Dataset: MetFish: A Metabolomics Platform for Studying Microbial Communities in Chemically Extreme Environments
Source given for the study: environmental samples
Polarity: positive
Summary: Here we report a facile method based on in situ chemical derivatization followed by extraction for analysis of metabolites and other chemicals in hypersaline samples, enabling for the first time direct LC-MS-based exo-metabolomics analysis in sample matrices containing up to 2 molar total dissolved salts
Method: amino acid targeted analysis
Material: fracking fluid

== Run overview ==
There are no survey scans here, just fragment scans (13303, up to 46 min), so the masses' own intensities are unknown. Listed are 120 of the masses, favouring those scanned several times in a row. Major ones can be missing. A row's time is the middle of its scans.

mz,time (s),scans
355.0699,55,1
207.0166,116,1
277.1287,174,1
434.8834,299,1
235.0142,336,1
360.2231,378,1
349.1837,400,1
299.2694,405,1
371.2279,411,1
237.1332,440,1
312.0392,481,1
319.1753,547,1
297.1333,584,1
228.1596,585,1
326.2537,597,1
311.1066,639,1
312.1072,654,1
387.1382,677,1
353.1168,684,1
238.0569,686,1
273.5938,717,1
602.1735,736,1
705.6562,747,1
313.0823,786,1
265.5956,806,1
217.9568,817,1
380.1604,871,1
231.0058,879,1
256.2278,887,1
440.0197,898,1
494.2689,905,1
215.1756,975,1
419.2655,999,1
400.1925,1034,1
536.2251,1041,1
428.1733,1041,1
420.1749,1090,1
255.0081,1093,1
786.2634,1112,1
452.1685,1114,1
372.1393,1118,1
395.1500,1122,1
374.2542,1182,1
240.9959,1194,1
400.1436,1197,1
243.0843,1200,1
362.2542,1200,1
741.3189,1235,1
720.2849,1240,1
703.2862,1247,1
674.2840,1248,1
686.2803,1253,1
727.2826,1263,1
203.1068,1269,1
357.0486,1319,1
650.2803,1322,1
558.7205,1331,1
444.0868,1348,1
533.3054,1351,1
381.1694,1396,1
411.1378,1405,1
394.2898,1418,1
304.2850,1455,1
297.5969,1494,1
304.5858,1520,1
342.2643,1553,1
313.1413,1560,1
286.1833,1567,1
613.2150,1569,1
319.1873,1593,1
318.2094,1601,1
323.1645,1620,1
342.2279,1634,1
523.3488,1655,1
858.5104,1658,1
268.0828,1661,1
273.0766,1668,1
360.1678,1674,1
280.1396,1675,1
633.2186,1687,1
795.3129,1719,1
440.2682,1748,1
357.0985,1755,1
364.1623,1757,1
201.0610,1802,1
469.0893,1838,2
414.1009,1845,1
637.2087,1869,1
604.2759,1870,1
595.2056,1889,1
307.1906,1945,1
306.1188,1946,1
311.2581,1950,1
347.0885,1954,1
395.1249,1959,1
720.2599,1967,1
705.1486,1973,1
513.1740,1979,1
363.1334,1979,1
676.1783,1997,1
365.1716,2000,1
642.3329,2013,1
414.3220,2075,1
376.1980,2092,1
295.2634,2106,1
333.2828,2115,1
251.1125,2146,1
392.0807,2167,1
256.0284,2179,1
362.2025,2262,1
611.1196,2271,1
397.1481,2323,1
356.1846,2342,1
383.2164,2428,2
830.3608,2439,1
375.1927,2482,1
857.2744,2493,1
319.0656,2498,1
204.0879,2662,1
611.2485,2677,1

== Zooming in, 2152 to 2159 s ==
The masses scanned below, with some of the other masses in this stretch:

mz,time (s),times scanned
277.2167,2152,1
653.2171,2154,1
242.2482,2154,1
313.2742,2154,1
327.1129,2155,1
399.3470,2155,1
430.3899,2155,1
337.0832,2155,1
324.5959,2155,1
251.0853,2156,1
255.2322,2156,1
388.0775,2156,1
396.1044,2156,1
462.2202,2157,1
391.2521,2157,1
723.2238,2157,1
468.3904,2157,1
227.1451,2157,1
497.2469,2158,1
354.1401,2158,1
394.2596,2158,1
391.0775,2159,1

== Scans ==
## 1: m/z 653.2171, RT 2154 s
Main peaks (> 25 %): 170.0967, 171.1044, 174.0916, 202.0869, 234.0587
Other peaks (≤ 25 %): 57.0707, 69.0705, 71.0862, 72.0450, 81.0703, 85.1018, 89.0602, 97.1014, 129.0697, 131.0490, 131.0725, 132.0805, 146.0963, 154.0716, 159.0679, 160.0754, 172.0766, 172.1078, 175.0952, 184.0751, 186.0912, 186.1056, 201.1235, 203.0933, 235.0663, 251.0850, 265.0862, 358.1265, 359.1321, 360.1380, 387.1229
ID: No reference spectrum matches. No confident formula. Low-mass fragments fit 57.0707 C4H9+.

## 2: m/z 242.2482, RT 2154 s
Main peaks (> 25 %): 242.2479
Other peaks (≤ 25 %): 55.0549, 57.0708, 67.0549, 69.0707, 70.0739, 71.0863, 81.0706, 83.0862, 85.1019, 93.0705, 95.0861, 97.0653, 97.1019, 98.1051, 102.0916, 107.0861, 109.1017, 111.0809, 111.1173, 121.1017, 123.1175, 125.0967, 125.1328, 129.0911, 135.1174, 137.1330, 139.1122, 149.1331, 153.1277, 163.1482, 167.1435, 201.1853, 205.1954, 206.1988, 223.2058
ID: The ion is C15H32NO+.
Peak formulas, by exact mass: m/z 55.0549 C4H7+ (loss of C11H25NO) | m/z 57.0708 C4H9+ (loss of C11H23NO) | m/z 67.0549 C5H7+ | m/z 69.0707 C5H9+ (loss of C10H23NO) | m/z 71.0863 C5H11+ (loss of C10H21NO) | m/z 81.0706 C6H9+ | m/z 83.0862 C6H11+ (loss of C9H21NO) | m/z 85.1019 C6H13+ (loss of C9H19NO) | m/z 93.0705 C7H9+ | m/z 95.0861 C7H11+ | m/z 97.0653 C6H9O+ | m/z 97.1019 C7H13+ (loss of C8H19NO) | m/z 102.0916 C5H12NO+ (loss of C10H20) | m/z 107.0861 C8H11+ | m/z 109.1017 C8H13+ | m/z 111.0809 C7H11O+ | m/z 111.1173 C8H15+ (loss of C7H17NO) | m/z 121.1017 C9H13+ | m/z 123.1175 C9H15+ | m/z 125.0967 C8H13O+ | m/z 125.1328 C9H17+ (loss of C6H15NO) | m/z 242.2479 precursor

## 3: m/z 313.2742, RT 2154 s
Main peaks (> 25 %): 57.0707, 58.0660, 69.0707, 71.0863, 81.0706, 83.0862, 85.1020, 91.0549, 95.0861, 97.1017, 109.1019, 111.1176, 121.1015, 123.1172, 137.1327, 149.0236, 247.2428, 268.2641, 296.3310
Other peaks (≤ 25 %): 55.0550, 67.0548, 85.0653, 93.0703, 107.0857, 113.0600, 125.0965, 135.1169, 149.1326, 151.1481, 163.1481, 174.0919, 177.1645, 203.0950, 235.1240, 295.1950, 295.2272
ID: Likely formula C19H36O3 ([M+H]+, ion C19H37O3+).
Peak formulas, by exact mass: m/z 55.0550 C4H7+ | m/z 57.0707 C4H9+ | m/z 67.0548 C5H7+ | m/z 69.0707 C5H9+ | m/z 71.0863 C5H11+ | m/z 81.0706 C6H9+ | m/z 83.0862 C6H11+ | m/z 85.0653 C5H9O+ | m/z 85.1020 C6H13+ | m/z 91.0549 C7H7+ | m/z 93.0703 C7H9+ | m/z 95.0861 C7H11+ | m/z 97.1017 C7H13+ | m/z 107.0857 C8H11+ | m/z 109.1019 C8H13+ | m/z 111.1176 C8H15+ | m/z 113.0600 C6H9O2+ | m/z 121.1015 C9H13+ | m/z 123.1172 C9H15+ (loss of C10H22O3) | m/z 125.0965 C8H13O+ (loss of C11H24O2) | m/z 135.1169 C10H15+ | m/z 137.1327 C10H17+ (loss of C9H20O3) | m/z 149.1326 C11H17+ | m/z 151.1481 C11H19+ (loss of C8H18O3) | m/z 163.1481 C12H19+ | m/z 247.2428 C18H31+

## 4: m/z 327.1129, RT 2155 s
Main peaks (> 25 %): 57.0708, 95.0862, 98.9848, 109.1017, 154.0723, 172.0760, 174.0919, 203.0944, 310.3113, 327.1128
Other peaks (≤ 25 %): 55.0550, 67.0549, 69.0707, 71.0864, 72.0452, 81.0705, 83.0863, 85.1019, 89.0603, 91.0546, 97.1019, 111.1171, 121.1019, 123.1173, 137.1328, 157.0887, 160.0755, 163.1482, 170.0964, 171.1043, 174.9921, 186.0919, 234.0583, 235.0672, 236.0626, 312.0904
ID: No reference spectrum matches. No confident formula. Low-mass fragments fit 137.1328 C10H17+, 123.1173 C9H15+, 121.1019 C9H13+, 111.1171 C8H15+, 109.1017 C8H13+, 97.1019 C7H13+, 95.0862 C7H11+, 91.0546 C7H7+, 89.0603 C4H9O2+, 85.1019 C6H13+, 83.0863 C6H11+, 81.0705 C6H9+, 71.0864 C5H11+, 69.0707 C5H9+, 67.0549 C5H7+, 57.0708 C4H9+, 55.0550 C4H7+.

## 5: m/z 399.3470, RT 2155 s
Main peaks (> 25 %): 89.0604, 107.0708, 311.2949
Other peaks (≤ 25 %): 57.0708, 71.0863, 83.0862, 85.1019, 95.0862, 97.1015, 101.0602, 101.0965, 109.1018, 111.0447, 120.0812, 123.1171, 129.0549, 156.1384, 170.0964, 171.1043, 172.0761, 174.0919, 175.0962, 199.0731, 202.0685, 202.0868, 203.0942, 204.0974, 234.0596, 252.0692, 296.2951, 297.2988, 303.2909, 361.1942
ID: Likely formula C24H46O4 ([M+H]+, ion C24H47O4+).
Peak formulas, by exact mass: m/z 57.0708 C4H9+ | m/z 71.0863 C5H11+ | m/z 83.0862 C6H11+ | m/z 85.1019 C6H13+ | m/z 107.0708 C4H11O3+ | m/z 111.0447 C6H7O2+ | m/z 303.2909 C18H39O3+ (loss of C6H8O) | m/z 311.2949 C20H39O2+ (loss of C4H8O2)
Ranked candidates: Dilauroyl peroxide, CCCCCCCCCCCC(=O)OOC(=O)CCCCCCCCCCC as [M+H]+ (0.16) | 2-[2-(2-hydroxyethoxy)ethoxy]ethyl octadecanoate, CCCCCCCCCCCCCCCCCC(=O)OCCOCCOCCO as [M+H-H2O]+ (0.05) | 6-(16-methylheptadecoxy)-6-oxohexanoic acid, CC(C)CCCCCCCCCCCCCCCOC(=O)CCCCC(=O)O as [M+H]+ (0.03) | something else (0.76)

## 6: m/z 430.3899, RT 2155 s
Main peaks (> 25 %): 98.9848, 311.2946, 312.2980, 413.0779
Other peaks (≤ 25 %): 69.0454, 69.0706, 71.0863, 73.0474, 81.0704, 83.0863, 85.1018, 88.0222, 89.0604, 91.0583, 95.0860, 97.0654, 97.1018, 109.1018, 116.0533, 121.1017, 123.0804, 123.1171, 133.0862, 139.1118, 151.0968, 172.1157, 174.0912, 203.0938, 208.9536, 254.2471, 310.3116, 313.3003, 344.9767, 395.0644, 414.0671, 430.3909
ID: Tentative composition C25H52NO4+.

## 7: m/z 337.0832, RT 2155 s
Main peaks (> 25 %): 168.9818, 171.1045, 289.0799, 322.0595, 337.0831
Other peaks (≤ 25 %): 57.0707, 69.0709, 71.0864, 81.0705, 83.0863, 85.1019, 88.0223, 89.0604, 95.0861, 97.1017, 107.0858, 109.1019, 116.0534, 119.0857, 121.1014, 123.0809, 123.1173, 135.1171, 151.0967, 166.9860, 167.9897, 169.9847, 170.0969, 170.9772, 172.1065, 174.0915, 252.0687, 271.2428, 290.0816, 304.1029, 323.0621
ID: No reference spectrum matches. No confident formula. Losses from the precursor: CH4S to 289.0799. Low-mass fragments fit 123.1173 C9H15+, 109.1019 C8H13+, 97.1017 C7H13+, 95.0861 C7H11+, 89.0604 C4H9O2+, 83.0863 C6H11+, 81.0705 C6H9+, 71.0864 C5H11+, 69.0709 C5H9+, 57.0707 C4H9+.

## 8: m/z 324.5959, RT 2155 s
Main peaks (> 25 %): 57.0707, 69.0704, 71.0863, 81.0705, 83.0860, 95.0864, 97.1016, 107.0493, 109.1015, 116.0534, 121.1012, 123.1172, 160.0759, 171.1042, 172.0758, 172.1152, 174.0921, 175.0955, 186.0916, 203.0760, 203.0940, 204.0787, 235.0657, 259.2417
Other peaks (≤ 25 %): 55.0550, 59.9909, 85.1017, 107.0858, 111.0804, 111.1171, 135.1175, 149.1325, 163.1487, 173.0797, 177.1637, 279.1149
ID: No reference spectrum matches. No confident formula. Low-mass fragments fit 123.1172 C9H15+, 121.1012 C9H13+, 111.1171 C8H15+, 109.1015 C8H13+, 107.0858 C8H11+, 97.1016 C7H13+, 95.0864 C7H11+, 85.1017 C6H13+, 83.0860 C6H11+, 81.0705 C6H9+, 71.0863 C5H11+, 69.0704 C5H9+, 57.0707 C4H9+, 55.0550 C4H7+.

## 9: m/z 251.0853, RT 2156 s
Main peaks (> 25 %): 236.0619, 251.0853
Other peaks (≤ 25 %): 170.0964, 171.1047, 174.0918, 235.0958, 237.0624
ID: [M+H]+ of C12H14N2O2S: Dansylamide, CN(C)c1cccc2c(S(N)(=O)=O)cccc12, or an isomer much like it. Class: Naphthalenes.
Peak formulas, by exact mass: m/z 236.0619 C11H12N2O2S+• | m/z 251.0853 precursor
Ranked candidates for C12H14N2O2S [M+H]+: Dansylamide, CN(C)c1cccc2c(S(N)(=O)=O)cccc12 (0.48) | something else (0.52)

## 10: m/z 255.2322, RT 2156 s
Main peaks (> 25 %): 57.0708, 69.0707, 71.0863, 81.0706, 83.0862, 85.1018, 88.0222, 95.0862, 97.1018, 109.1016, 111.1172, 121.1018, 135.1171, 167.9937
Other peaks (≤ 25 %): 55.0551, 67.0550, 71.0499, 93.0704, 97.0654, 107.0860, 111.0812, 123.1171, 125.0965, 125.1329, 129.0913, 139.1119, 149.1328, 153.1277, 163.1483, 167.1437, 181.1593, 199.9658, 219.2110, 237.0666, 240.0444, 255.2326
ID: The ion is C16H31O2+. Class: Fatty Acyls.
Peak formulas, by exact mass: m/z 55.0551 C4H7+ | m/z 57.0708 C4H9+ (loss of C12H22O2) | m/z 67.0550 C5H7+ (loss of C11H24O2) | m/z 69.0707 C5H9+ (loss of C11H22O2) | m/z 71.0499 C4H7O+ (loss of C12H24O) | m/z 71.0863 C5H11+ (loss of C11H20O2) | m/z 81.0706 C6H9+ (loss of C10H22O2) | m/z 83.0862 C6H11+ (loss of C10H20O2) | m/z 85.1018 C6H13+ (loss of C10H18O2) | m/z 93.0704 C7H9+ | m/z 95.0862 C7H11+ (loss of C9H20O2) | m/z 97.0654 C6H9O+ (loss of C10H22O) | m/z 97.1018 C7H13+ (loss of C9H18O2) | m/z 107.0860 C8H11+ | m/z 109.1016 C8H13+ (loss of C8H18O2) | m/z 111.0812 C7H11O+ (loss of C9H20O) | m/z 111.1172 C8H15+ (loss of C8H16O2) | m/z 121.1018 C9H13+ | m/z 123.1171 C9H15+ (loss of C7H16O2) | m/z 125.0965 C8H13O+ (loss of C8H18O) | m/z 125.1329 C9H17+ (loss of C7H14O2) | m/z 129.0913 C7H13O2+ (loss of C9H18) | m/z 135.1171 C10H15+ | m/z 139.1119 C9H15O+ (loss of C7H16O) | m/z 153.1277 C10H17O+ (loss of C6H14O) | m/z 167.1437 C11H19O+ (loss of C5H12O) | m/z 181.1593 C12H21O+ (loss of C4H10O) | m/z 219.2110 C16H27+ (loss of 2 H2O) | m/z 255.2326 precursor

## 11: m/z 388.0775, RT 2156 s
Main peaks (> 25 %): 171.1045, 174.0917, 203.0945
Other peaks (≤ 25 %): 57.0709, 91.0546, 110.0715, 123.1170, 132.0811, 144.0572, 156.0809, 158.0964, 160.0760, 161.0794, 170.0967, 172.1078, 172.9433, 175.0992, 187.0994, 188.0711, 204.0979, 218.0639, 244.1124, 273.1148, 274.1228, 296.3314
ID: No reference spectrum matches. Formula candidates: C20H19ClNO3S+ 0.13. Low-mass fragments fit 132.0811 C9H10N+.

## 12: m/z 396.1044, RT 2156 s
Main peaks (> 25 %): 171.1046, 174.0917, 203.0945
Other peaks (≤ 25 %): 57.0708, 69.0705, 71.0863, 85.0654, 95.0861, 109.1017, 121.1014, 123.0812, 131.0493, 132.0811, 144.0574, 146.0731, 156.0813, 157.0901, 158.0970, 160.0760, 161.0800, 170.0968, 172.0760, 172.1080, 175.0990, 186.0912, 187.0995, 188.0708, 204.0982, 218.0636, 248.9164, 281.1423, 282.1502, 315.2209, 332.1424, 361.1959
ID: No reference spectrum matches. Formula candidates: C16H18N3O9+ 0.79. Top candidate: [M+H]+ of C16H17N3O9. If C16H18N3O9+: assigned product ions: 188.0708 C11H10NO2+, 172.0760 C11H10NO+, 160.0760 C10H10NO+, 132.0811 C9H10N+.

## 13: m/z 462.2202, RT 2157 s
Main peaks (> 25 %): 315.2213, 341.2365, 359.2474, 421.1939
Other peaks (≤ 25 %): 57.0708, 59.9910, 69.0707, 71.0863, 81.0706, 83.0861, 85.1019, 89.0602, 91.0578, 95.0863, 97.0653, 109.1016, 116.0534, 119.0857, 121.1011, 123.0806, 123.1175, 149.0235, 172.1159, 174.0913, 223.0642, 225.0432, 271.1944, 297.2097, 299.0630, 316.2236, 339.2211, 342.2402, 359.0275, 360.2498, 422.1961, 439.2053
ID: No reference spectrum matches. No confident formula. Low-mass fragments fit 95.0863 C7H11+, 89.0602 C4H9O2+, 85.1019 C6H13+, 83.0861 C6H11+, 81.0706 C6H9+, 71.0863 C5H11+, 69.0707 C5H9+, 57.0708 C4H9+.

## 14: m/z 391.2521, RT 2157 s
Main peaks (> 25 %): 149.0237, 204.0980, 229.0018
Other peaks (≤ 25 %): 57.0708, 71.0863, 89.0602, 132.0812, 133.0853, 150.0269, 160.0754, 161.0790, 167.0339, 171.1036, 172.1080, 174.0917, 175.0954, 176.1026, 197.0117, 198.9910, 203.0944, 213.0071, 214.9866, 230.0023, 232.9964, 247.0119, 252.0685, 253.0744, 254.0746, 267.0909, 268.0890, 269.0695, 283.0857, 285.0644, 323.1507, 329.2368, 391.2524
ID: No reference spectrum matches. No confident formula. Low-mass fragments fit 71.0863 C5H11+, 57.0708 C4H9+.

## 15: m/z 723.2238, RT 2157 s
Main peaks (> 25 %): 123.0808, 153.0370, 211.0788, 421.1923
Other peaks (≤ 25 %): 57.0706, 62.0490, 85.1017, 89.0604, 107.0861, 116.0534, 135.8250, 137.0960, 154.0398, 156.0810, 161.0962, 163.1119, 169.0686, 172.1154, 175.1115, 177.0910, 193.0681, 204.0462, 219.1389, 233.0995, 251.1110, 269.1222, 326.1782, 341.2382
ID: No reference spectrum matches. No confident formula. Low-mass fragments fit 156.0810 C11H10N+, 123.0808 C8H11O+, 89.0604 C4H9O2+, 57.0706 C4H9+.

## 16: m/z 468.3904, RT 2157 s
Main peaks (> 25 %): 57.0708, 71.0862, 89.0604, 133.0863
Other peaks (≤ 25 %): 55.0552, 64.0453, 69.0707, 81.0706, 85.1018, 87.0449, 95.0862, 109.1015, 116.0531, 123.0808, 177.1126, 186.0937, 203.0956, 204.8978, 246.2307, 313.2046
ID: Tentatively Hexaethylene glycol monododecyl ether, CCCCCCCCCCCCOCCOCCOCCOCCOCCOCCO or a related isomer (C24H50O7, [M+NH4]+). Class: Organooxygen compounds.
Peak formulas, by exact mass: m/z 55.0552 C4H7+ | m/z 57.0708 C4H9+ | m/z 69.0707 C5H9+ | m/z 71.0862 C5H11+ | m/z 81.0706 C6H9+ | m/z 85.1018 C6H13+ | m/z 87.0449 C4H7O2+ | m/z 95.0862 C7H11+ | m/z 109.1015 C8H13+ | m/z 123.0808 C8H11O+
Ranked candidates for C24H50O7 [M+NH4]+: Hexaethylene glycol monododecyl ether, CCCCCCCCCCCCOCCOCCOCCOCCOCCOCCO (0.33) | something else (0.67)

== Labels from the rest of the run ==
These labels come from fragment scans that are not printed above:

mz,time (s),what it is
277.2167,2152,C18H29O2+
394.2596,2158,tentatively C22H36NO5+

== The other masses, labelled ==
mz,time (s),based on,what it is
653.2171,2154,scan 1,unlabelled
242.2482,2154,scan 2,C15H32NO+
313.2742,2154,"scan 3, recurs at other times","probably C19H36O3 [M+H]+ (perhaps background, or a peak's tail)"
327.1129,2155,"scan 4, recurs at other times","unlabelled (perhaps background, or a peak's tail)"
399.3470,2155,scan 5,probably C24H46O4 [M+H]+
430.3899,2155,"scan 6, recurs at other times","tentatively C25H52NO4+ (perhaps background, or a peak's tail)"
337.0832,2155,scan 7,unlabelled
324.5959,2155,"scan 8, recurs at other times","unlabelled (perhaps background, or a peak's tail)"
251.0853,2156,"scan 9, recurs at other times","Dansylamide or an isomer, C12H14N2O2S [M+H]+ (perhaps background, or a peak's tail)"
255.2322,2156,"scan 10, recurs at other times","C16H31O2+ (perhaps background, or a peak's tail)"
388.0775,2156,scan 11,unlabelled
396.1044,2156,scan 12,unlabelled
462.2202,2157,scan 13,unlabelled
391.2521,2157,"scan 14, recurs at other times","unlabelled (perhaps background, or a peak's tail)"
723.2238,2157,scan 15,unlabelled
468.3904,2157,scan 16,"tentatively Hexaethylene glycol monododecyl ether or an isomer, C24H50O7 [M+NH4]+, usually a lab contaminant"
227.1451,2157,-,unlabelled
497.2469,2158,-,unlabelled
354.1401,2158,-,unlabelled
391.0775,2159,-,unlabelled